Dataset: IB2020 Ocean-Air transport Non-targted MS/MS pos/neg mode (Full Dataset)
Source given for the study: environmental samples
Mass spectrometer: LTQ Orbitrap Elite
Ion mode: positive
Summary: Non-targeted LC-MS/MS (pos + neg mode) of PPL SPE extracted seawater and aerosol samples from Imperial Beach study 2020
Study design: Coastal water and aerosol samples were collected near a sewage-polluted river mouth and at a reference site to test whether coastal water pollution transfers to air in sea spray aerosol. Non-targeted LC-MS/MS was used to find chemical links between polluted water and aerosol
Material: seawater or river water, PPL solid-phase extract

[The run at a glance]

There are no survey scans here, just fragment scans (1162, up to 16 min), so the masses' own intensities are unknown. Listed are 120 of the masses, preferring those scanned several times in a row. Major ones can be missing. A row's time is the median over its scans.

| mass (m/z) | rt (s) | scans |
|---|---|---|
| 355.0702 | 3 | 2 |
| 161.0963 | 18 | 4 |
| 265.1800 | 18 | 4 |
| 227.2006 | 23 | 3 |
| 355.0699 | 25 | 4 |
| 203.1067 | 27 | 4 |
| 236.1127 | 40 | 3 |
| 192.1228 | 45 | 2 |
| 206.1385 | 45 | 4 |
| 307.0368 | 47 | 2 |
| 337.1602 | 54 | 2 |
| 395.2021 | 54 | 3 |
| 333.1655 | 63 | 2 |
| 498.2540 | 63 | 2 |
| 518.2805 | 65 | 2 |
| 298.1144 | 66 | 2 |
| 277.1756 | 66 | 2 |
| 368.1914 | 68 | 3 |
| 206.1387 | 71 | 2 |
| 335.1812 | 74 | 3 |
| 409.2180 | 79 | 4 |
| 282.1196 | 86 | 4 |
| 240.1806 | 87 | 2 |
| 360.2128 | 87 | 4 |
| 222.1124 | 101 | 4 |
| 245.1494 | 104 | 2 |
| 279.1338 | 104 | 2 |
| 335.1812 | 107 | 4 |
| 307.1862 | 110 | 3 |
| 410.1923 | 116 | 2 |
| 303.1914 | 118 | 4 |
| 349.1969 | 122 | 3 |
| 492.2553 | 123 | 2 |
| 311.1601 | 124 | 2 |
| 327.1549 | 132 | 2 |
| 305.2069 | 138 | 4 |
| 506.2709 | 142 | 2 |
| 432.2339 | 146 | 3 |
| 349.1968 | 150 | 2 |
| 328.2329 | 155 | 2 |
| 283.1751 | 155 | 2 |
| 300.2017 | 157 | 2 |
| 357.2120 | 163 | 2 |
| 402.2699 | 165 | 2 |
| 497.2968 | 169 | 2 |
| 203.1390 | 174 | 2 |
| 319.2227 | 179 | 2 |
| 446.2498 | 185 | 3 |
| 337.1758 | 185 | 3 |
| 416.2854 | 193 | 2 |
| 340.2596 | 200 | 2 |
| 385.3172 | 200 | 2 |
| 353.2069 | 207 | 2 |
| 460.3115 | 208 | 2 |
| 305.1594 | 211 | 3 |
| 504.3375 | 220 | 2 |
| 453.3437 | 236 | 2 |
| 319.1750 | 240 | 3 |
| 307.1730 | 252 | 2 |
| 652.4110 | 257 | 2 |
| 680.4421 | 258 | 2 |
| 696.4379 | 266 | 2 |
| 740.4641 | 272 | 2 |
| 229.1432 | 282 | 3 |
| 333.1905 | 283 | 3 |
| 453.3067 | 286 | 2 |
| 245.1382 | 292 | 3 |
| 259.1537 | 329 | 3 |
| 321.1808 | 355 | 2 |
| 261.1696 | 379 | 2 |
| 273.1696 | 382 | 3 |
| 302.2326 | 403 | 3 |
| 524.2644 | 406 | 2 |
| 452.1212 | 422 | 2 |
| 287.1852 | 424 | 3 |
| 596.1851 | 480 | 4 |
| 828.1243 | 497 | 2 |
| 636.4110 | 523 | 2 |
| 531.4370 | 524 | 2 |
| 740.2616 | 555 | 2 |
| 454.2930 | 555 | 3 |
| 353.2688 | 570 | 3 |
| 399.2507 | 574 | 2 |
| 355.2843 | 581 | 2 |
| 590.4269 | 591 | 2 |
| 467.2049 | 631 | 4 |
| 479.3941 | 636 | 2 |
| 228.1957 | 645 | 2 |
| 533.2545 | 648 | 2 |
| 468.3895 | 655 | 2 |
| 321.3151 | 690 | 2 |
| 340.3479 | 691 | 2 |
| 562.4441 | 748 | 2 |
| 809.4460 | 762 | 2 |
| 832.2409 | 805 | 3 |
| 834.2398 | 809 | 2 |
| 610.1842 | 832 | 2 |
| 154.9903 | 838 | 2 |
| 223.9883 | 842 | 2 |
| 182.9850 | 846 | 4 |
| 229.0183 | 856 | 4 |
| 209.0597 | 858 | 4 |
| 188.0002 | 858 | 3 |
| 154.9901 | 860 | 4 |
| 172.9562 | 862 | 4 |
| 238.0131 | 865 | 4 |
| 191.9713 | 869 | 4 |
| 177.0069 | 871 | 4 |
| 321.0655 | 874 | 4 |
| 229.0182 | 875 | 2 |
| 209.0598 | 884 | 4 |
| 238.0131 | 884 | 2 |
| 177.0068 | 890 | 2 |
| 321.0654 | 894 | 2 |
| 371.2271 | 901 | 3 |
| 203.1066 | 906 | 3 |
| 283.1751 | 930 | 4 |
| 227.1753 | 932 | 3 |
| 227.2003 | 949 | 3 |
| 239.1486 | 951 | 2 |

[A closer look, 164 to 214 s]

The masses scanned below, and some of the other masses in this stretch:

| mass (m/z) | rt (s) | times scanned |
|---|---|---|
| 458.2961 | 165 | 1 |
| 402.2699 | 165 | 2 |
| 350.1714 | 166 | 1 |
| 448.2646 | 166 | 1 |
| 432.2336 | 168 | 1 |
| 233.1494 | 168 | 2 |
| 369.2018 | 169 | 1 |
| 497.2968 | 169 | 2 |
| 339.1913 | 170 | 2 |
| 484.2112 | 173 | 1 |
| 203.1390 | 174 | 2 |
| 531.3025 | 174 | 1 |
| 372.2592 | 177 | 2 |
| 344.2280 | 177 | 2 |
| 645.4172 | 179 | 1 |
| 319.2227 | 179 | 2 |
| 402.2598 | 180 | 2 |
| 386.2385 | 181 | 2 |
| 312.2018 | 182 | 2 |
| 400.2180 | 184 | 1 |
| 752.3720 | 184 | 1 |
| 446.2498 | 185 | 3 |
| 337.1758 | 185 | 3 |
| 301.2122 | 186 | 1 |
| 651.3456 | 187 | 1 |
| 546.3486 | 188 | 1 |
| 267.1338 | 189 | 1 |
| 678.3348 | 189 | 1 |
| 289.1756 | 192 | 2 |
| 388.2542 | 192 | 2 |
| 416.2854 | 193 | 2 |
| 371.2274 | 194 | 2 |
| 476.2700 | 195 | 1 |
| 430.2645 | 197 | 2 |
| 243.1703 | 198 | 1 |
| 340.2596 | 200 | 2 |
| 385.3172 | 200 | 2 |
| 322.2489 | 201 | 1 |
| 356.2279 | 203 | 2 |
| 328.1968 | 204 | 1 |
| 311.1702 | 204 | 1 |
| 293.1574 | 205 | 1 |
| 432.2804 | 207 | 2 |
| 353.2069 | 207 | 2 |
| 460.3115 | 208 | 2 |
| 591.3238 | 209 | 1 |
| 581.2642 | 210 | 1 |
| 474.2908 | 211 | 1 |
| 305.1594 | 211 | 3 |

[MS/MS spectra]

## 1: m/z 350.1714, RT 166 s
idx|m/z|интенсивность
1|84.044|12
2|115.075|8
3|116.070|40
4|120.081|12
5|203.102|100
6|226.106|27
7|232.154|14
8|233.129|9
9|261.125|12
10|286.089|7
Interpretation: Best ion formula, uncertain: C17H24N3O5+. Another ion of the same compound would help confirm this.
Peaks:
m/z 84.044 C4H6NO+
m/z 115.075 C6H11O2+
m/z 116.070 C5H10NO2+
m/z 120.081 C8H10N+
m/z 203.102 C8H15N2O4+
m/z 226.106 C11H16NO4+
m/z 261.125 C17H15N3+•

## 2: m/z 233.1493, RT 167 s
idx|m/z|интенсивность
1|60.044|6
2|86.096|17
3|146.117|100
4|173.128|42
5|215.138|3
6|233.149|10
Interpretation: Likely formula C10H20N2O4 ([M+H]+, ion C10H21N2O4+). Likely class: Carboxylic acids and derivatives.
Chance of each structure for C10H20N2O4 [M+H]+:
CCC(C)C(NC(=O)C(N)CO)C(=O)OC (in silico), p=0.12
none of these, p=0.88
Peaks:
m/z 60.044 C2H6NO+
m/z 86.096 C5H12N+
m/z 146.117 C7H16NO2+ (loss of C3H5NO2)
m/z 173.128 C8H17N2O2+ (loss of C2H4O2)
m/z 233.149 C10H21N2O4+ (precursor)

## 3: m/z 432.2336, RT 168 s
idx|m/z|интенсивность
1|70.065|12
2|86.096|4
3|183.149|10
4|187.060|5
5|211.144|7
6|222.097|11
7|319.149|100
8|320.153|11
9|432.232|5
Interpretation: Likely formula C19H33N3O8 ([M+H]+, ion C19H34N3O8+). Likely class: Carboxylic acids and derivatives.
Peaks:
m/z 70.065 C4H8N+
m/z 86.096 C5H12N+
m/z 183.149 C10H19N2O+
m/z 187.060 C8H11O5+
m/z 211.144 C11H19N2O2+
m/z 222.097 C8H16NO6+
m/z 319.149 C13H23N2O7+
m/z 432.232 C19H34N3O8+ (precursor)

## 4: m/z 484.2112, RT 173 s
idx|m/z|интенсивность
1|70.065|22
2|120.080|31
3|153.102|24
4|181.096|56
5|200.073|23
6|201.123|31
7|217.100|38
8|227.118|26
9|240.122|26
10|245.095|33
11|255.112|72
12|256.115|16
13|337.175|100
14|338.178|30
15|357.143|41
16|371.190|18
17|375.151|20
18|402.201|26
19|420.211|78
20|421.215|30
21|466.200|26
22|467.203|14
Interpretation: Likely formula C22H33N3O7S ([M+H]+, ion C22H34N3O7S+). Likely class: Carboxylic acids and derivatives.
Peaks:
m/z 70.065 C4H8N+
m/z 120.080 C8H10N+
m/z 153.102 C8H13N2O+
m/z 181.096 C9H13N2O2+
m/z 200.073 C9H14NO2S+
m/z 201.123 C9H17N2O3+
m/z 227.118 C14H15N2O+
m/z 240.122 C12H18NO4+
m/z 255.112 C15H15N2O2+
m/z 337.175 C17H25N2O5+
m/z 357.143 C19H21N2O5+
m/z 402.201 C21H28N3O5+
m/z 420.211 C21H30N3O6+ (loss of CH4OS)
m/z 466.200 C22H32N3O6S+ (loss of H2O)

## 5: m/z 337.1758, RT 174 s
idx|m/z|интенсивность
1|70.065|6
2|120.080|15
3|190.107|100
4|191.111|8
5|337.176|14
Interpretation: Composition C17H25N2O5+; not identified further. Likely class: Carboxylic acids and derivatives.
Peaks:
m/z 70.065 C4H8N+
m/z 120.080 C8H10N+
m/z 190.107 C8H16NO4+
m/z 337.176 C17H25N2O5+ (precursor)

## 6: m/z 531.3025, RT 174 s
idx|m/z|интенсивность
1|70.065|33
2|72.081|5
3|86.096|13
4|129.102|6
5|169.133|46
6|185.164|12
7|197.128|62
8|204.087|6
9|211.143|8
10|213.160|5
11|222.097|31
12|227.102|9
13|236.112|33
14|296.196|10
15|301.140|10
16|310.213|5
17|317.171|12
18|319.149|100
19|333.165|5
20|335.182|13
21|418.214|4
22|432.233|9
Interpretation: Likely formula C24H42N4O9 ([M+H]+, ion C24H43N4O9+).
Peaks:
m/z 70.065 C4H8N+
m/z 72.081 C4H10N+
m/z 86.096 C5H12N+
m/z 129.102 C6H13N2O+
m/z 169.133 C9H17N2O+
m/z 185.164 C10H21N2O+
m/z 197.128 C10H17N2O2+
m/z 204.087 C8H14NO5+
m/z 211.143 C11H19N2O2+
m/z 213.160 C11H21N2O2+
m/z 222.097 C8H16NO6+
m/z 227.102 C10H15N2O4+
m/z 236.112 C9H18NO6+
m/z 296.196 C15H26N3O3+
m/z 317.171 C14H25N2O6+
m/z 319.149 C13H23N2O7+
m/z 333.165 C14H25N2O7+
m/z 335.182 C17H25N3O4+•
m/z 432.233 C19H34N3O8+ (loss of C5H9NO)

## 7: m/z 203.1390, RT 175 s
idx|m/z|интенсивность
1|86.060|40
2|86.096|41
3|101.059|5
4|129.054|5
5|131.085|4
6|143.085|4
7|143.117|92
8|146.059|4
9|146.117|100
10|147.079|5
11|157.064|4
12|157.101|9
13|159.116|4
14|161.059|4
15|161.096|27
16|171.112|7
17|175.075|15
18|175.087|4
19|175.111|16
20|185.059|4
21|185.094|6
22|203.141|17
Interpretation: Likely formula C9H18N2O3 ([M+H]+, ion C9H19N2O3+). Likely class: Carboxylic acids and derivatives.
Chance of each structure for C9H18N2O3 [M+H]+:
methyl (2S)-2-[(2-aminoacetyl)amino]-4-methylpentanoate, COC(=O)C(CC(C)C)NC(=O)CN, p=0.14
none of these, p=0.86
Peaks:
m/z 86.060 C4H8NO+
m/z 86.096 C5H12N+
m/z 101.059 C5H9O2+
m/z 129.054 C6H9O3+ (loss of C3H10N2)
m/z 143.117 C7H15N2O+ (loss of C2H4O2)
m/z 146.117 C7H16NO2+ (loss of C2H3NO)
m/z 171.112 C8H15N2O2+ (loss of CH4O)

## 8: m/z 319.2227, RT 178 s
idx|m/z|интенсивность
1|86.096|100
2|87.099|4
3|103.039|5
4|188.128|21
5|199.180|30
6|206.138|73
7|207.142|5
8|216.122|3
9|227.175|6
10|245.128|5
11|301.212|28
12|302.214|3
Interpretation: Composition C15H31N2O5+; not identified further. Likely class: Carboxylic acids and derivatives.
Peaks:
m/z 86.096 C5H12N+
m/z 103.039 C4H7O3+
m/z 188.128 C9H18NO3+
m/z 199.180 C11H23N2O+
m/z 206.138 C9H20NO4+
m/z 227.175 C12H23N2O2+ (loss of C3H8O3)
m/z 301.212 C15H29N2O4+ (loss of H2O)

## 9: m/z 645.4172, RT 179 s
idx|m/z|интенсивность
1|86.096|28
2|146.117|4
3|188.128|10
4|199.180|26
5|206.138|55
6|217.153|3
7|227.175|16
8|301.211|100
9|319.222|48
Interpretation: Small ions: 86.096 C5H12N+.

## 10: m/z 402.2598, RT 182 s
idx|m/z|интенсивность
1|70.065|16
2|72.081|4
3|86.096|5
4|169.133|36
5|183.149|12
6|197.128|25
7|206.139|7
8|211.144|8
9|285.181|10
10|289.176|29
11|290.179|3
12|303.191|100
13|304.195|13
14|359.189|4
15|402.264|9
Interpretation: Likely formula C19H35N3O6 ([M+H]+, ion C19H36N3O6+). Likely class: Polypeptides.
Peaks:
m/z 70.065 C4H8N+
m/z 86.096 C5H12N+
m/z 169.133 C9H17N2O+
m/z 183.149 C10H19N2O+
m/z 197.128 C10H17N2O2+
m/z 206.139 C9H20NO4+
m/z 211.144 C11H19N2O2+
m/z 285.181 C14H25N2O4+
m/z 289.176 C13H25N2O5+
m/z 303.191 C14H27N2O5+ (loss of C5H9NO)

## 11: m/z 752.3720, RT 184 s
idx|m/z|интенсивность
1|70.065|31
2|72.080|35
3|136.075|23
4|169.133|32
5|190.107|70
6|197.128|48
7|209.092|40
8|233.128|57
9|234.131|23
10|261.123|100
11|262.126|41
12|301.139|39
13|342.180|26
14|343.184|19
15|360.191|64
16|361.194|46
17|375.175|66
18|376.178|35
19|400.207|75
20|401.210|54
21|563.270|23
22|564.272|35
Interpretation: Small ions: 169.133 C9H17N2O+, 136.075 C8H10NO+, 72.080 C4H10N+, 70.065 C4H8N+.

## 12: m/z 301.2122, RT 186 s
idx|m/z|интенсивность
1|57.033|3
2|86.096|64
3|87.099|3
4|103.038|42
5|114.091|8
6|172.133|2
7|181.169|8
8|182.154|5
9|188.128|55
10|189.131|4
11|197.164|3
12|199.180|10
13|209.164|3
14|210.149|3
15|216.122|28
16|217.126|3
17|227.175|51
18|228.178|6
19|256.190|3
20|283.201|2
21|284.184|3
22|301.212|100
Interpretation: Likely formula C15H28N2O4 ([M+H]+, ion C15H29N2O4+). Likely class: Carboxylic acids and derivatives.
Peaks:
m/z 57.033 C3H5O+
m/z 86.096 C5H12N+
m/z 103.038 C4H7O3+
m/z 114.091 C6H12NO+
m/z 181.169 C11H21N2+
m/z 182.154 C11H20NO+
m/z 188.128 C9H18NO3+
m/z 197.164 C11H21N2O+
m/z 199.180 C11H23N2O+
m/z 209.164 C12H21N2O+ (loss of C3H8O3)
m/z 210.149 C12H20NO2+ (loss of C3H9NO2)
m/z 216.122 C10H18NO4+ (loss of C5H11N)
m/z 227.175 C12H23N2O2+ (loss of C3H6O2)
m/z 256.190 C14H26NO3+ (loss of CH3NO)
m/z 301.212 C15H29N2O4+ (precursor)

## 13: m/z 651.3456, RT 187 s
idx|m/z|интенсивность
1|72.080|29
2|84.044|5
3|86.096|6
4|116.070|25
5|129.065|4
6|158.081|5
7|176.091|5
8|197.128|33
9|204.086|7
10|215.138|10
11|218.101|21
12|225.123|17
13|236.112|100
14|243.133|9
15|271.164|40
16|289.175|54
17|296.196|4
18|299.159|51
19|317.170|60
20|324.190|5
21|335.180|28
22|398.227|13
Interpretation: Small ions: 158.081 C7H12NO3+, 116.070 C5H10NO2+, 86.096 C5H12N+, 84.044 C4H6NO+, 72.080 C4H10N+.

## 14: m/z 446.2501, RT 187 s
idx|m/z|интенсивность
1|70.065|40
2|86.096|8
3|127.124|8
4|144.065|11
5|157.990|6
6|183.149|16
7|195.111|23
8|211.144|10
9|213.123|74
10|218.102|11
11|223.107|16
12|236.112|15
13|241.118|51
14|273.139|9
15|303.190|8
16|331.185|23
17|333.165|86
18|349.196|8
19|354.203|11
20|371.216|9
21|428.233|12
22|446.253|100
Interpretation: Losses from the precursor: C2H5NO2 to 371.216. Small ions: 144.065 C6H10NO3+, 86.096 C5H12N+, 70.065 C4H8N+. Ranked ion formulas (unconfirmed): C20H36N3O8+ 0.26.

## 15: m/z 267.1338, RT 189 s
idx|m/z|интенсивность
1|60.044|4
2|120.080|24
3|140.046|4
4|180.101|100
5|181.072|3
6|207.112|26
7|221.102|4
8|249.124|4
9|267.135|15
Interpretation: Likely formula C13H18N2O4 ([M+H]+, ion C13H19N2O4+). Likely class: Carboxylic acids and derivatives.
Chance of each structure for C13H18N2O4 [M+H]+:
COC(=O)C(Cc1ccccc1)NC(=O)C(N)CO (in silico), p=0.19
COC(=O)C(Cc1ccccc1)NC(=O)C(O)CN, p=0.04
none of these, p=0.77
Peaks:
m/z 120.080 C8H10N+
m/z 180.101 C10H14NO2+ (loss of C3H5NO2)
m/z 207.112 C11H15N2O2+ (loss of C2H4O2)
m/z 267.135 C13H19N2O4+ (precursor)

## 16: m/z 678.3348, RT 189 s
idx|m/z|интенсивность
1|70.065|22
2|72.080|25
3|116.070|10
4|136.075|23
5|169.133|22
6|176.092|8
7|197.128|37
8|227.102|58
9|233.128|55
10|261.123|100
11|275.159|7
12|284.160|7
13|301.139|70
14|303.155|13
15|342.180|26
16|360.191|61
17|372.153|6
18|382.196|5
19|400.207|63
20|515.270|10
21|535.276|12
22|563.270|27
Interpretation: Small ions: 169.133 C9H17N2O+, 136.075 C8H10NO+, 116.070 C5H10NO2+, 72.080 C4H10N+, 70.065 C4H8N+.

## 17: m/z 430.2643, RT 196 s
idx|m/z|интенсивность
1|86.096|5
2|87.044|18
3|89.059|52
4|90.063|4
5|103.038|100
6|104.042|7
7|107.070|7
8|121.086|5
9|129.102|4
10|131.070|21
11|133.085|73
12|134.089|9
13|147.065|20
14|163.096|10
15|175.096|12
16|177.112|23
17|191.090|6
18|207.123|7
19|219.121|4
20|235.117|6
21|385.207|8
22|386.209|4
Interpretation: Tentatively CCOC(=O)COCCOCCOCCOCCOCCOCCOCCO (C18H36O10, [M+NH4]+). Likely class: Carboxylic acids and derivatives.
Chance of each structure for C18H36O10 [M+NH4]+:
CCOC(=O)COCCOCCOCCOCCOCCOCCOCCO, p=0.68
COC(=O)CCOCCOCCOCCOCCOCCOCCOCCO, p=0.05
none of these, p=0.27
Peaks:
m/z 87.044 C4H7O2+
m/z 89.059 C4H9O2+
m/z 103.038 C4H7O3+
m/z 107.070 C4H11O3+
m/z 121.086 C5H13O3+
m/z 131.070 C6H11O3+
m/z 133.085 C6H13O3+
m/z 147.065 C6H11O4+
m/z 163.096 C7H15O4+
m/z 175.096 C8H15O4+
m/z 177.112 C8H17O4+
m/z 191.090 C8H15O5+
m/z 207.123 C9H19O5+
m/z 235.117 C10H19O6+

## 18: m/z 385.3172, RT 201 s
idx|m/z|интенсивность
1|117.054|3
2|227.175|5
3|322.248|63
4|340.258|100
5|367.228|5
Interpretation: Losses from the precursor: C2H7N to 340.258. Ranked ion formulas (unconfirmed): C20H41N4O3+ 0.75. The first would be C20H40N4O3 as [M+H]+. If C20H41N4O3+: peaks explained: 340.258 C18H34N3O3+, 322.248 C18H32N3O2+, 227.175 C12H23N2O2+.

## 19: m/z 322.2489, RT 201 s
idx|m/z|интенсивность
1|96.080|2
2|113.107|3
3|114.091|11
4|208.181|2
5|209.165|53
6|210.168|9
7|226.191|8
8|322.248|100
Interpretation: Best ion formula, uncertain: C18H32N3O2+.
Peaks:
m/z 113.107 C6H13N2+
m/z 114.091 C6H12NO+
m/z 209.165 C12H21N2O+
m/z 226.191 C12H24N3O+ (loss of C6H8O)
m/z 322.248 C18H32N3O2+ (precursor)

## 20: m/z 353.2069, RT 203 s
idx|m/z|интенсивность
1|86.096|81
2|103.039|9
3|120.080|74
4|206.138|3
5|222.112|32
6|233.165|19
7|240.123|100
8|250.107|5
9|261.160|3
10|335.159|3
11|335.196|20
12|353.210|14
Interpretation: Likely formula C18H28N2O5 ([M+H]+, ion C18H29N2O5+). Likely class: Carboxylic acids and derivatives.
Peaks:
m/z 86.096 C5H12N+
m/z 103.039 C4H7O3+
m/z 120.080 C8H10N+
m/z 222.112 C12H16NO3+
m/z 233.165 C14H21N2O+
m/z 240.123 C12H18NO4+
m/z 250.107 C13H16NO4+
m/z 335.196 C18H27N2O4+ (loss of H2O)

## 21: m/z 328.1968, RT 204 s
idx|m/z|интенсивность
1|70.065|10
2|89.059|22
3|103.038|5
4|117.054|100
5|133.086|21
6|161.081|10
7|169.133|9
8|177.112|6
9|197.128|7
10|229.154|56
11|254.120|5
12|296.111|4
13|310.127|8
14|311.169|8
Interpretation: Tentatively COC(=O)COCCOCCOCCOCCOCCO (C13H26O8, [M+NH4]+). Likely class: Carboxylic acids and derivatives.
Chance of each structure for C13H26O8 [M+NH4]+:
COC(=O)COCCOCCOCCOCCOCCO, p=0.69
none of these, p=0.31
Peaks:
m/z 89.059 C4H9O2+
m/z 103.038 C4H7O3+
m/z 117.054 C5H9O3+
m/z 133.086 C6H13O3+
m/z 161.081 C7H13O4+
m/z 177.112 C8H17O4+
m/z 311.169 C13H27O8+ (loss of NH3)

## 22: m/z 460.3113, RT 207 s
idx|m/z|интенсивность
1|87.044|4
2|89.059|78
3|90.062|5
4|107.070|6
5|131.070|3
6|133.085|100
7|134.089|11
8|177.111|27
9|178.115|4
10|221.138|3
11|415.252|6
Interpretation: Tentatively PEG-10EO, CCOCCOCCOCCOCCOCCOCCOCCOCCOCCO (C20H42O10, [M+NH4]+). Likely class: Organooxygen compounds.
Chance of each structure for C20H42O10 [M+NH4]+:
PEG-10EO, CCOCCOCCOCCOCCOCCOCCOCCOCCOCCO, p=0.55
none of these, p=0.45
Peaks:
m/z 89.059 C4H9O2+
m/z 107.070 C4H11O3+
m/z 133.085 C6H13O3+
m/z 177.111 C8H17O4+
m/z 415.252 C18H39O10+ (loss of C2H7N)

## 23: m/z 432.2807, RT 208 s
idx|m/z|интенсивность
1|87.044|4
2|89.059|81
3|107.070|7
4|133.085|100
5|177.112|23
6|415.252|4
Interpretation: Likely Nonaethylene glycol, OCCOCCOCCOCCOCCOCCOCCOCCOCCO (C18H38O10, [M+NH4]+). Likely class: Organooxygen compounds.
Chance of each structure for C18H38O10 [M+NH4]+:
Nonaethylene glycol, OCCOCCOCCOCCOCCOCCOCCOCCOCCO, p=0.88
none of these, p=0.12
Peaks:
m/z 87.044 C4H7O2+
m/z 89.059 C4H9O2+
m/z 107.070 C4H11O3+
m/z 133.085 C6H13O3+
m/z 177.112 C8H17O4+
m/z 415.252 C18H39O10+ (loss of NH3)

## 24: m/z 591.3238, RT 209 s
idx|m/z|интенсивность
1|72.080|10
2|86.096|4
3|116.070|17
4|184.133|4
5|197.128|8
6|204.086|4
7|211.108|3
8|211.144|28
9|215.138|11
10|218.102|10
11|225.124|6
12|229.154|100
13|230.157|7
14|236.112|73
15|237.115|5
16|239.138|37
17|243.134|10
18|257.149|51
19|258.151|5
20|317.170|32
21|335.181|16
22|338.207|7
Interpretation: Small ions: 116.070 C5H10NO2+, 72.080 C4H10N+.

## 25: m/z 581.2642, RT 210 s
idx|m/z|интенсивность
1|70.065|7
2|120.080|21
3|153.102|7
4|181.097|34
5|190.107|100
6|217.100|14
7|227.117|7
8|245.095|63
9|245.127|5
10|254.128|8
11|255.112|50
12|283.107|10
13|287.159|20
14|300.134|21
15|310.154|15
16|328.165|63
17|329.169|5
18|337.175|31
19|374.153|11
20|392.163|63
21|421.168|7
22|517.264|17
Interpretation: Ranked ion formulas (unconfirmed): C35H37N2O6+ 0.72. The first would be C35H36N2O6 as [M+H]+. If C35H37N2O6+: assigned ions: 392.163 C27H22NO2+, 374.153 C27H20NO+, 337.175 C17H25N2O5+, 287.159 C13H23N2O5+, 283.107 C16H15N2O3+, 255.112 C15H15N2O2+, 245.127 C14H17N2O2+, 245.095 C18H13O+, 227.117 C14H15N2O+, 217.100 C17H13+, 190.107 C8H16NO4+, 181.097 C9H13N2O2+, 153.102 C8H13N2O+, 120.080 C8H10N+, 70.065 C4H8N+.

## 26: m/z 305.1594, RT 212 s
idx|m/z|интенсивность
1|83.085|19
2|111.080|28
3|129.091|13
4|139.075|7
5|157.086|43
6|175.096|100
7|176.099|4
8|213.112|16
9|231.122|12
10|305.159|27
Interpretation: Likely formula C14H24O7 ([M+H]+, ion C14H25O7+).
Peaks:
m/z 83.085 C6H11+
m/z 111.080 C7H11O+
m/z 129.091 C7H13O2+
m/z 139.075 C8H11O2+
m/z 157.086 C8H13O3+
m/z 175.096 C8H15O4+
m/z 213.112 C11H17O4+ (loss of C3H8O3)
m/z 231.122 C11H19O5+ (loss of C3H6O2)
m/z 305.159 C14H25O7+ (precursor)

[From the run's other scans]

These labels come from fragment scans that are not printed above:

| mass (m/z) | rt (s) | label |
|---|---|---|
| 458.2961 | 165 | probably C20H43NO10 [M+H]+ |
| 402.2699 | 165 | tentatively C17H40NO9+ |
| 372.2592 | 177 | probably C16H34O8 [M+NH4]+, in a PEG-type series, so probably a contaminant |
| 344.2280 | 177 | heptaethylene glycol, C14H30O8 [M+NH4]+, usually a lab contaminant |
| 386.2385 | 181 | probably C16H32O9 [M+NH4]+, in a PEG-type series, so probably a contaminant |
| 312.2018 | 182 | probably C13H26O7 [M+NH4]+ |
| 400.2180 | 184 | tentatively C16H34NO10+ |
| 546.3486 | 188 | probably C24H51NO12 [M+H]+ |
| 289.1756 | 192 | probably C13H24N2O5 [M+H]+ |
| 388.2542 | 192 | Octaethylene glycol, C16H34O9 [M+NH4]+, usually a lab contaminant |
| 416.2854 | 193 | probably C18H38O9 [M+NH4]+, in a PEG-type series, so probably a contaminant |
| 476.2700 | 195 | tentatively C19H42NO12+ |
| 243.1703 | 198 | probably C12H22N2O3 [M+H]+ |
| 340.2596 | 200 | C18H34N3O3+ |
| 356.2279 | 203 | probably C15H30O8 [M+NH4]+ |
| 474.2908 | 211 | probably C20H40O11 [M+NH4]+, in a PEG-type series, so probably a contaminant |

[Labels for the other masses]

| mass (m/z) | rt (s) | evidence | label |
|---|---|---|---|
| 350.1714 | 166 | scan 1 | tentatively C17H24N3O5+ |
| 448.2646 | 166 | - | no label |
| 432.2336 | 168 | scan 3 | probably C19H33N3O8 [M+H]+ |
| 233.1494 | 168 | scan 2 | probably C10H20N2O4 [M+H]+ |
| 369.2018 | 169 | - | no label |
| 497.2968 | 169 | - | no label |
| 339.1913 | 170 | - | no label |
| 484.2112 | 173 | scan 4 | probably C22H33N3O7S [M+H]+ |
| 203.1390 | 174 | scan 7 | probably C9H18N2O3 [M+H]+ |
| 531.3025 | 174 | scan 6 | probably C24H42N4O9 [M+H]+ |
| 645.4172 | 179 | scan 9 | no label |
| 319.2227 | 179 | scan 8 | C15H31N2O5+ |
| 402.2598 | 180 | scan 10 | probably C19H35N3O6 [M+H]+ |
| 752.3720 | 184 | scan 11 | no label |
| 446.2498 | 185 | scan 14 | no label |
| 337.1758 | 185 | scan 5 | C17H25N2O5+ |
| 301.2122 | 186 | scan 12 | probably C15H28N2O4 [M+H]+ |
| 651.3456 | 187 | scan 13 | no label |
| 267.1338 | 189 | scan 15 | probably C13H18N2O4 [M+H]+ |
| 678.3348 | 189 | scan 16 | no label |
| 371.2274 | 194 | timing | probably [M+H]+ of the molecule that gives 388.2542 (Octaethylene glycol), usually a lab contaminant |
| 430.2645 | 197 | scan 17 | tentatively CCOC(=O)COCCOCCOCCOCCOCCOCCOCCO, C18H36O10 [M+NH4]+, usually a lab contaminant |
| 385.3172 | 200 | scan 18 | no label |
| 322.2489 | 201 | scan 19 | tentatively C18H32N3O2+ |
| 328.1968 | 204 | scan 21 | tentatively COC(=O)COCCOCCOCCOCCOCCO, C13H26O8 [M+NH4]+, usually a lab contaminant |
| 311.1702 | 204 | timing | probably [M+H]+ of the molecule that gives 328.1968 (tentatively COC(=O)COCCOCCOCCOCCOCCO), usually a lab contaminant |
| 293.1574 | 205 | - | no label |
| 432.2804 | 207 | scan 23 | likely Nonaethylene glycol, C18H38O10 [M+NH4]+, usually a lab contaminant |
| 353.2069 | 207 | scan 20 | probably C18H28N2O5 [M+H]+ |
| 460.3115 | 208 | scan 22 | tentatively PEG-10EO, C20H42O10 [M+NH4]+, usually a lab contaminant |
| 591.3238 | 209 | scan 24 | no label |
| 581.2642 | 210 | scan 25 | no label |
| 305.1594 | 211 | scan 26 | probably C14H24O7 [M+H]+ |

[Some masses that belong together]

- At 192 s, 2 masses probably come from one molecule, Octaethylene glycol (C16H34O9), usually a lab contaminant: 388.2542 [M+NH4]+ and 371.2274 [M+H]+.
- At 204 s, 2 masses probably come from one molecule, tentatively COC(=O)COCCOCCOCCOCCOCCO (C13H26O8), usually a lab contaminant: 328.1968 [M+NH4]+ and 311.1702 [M+H]+.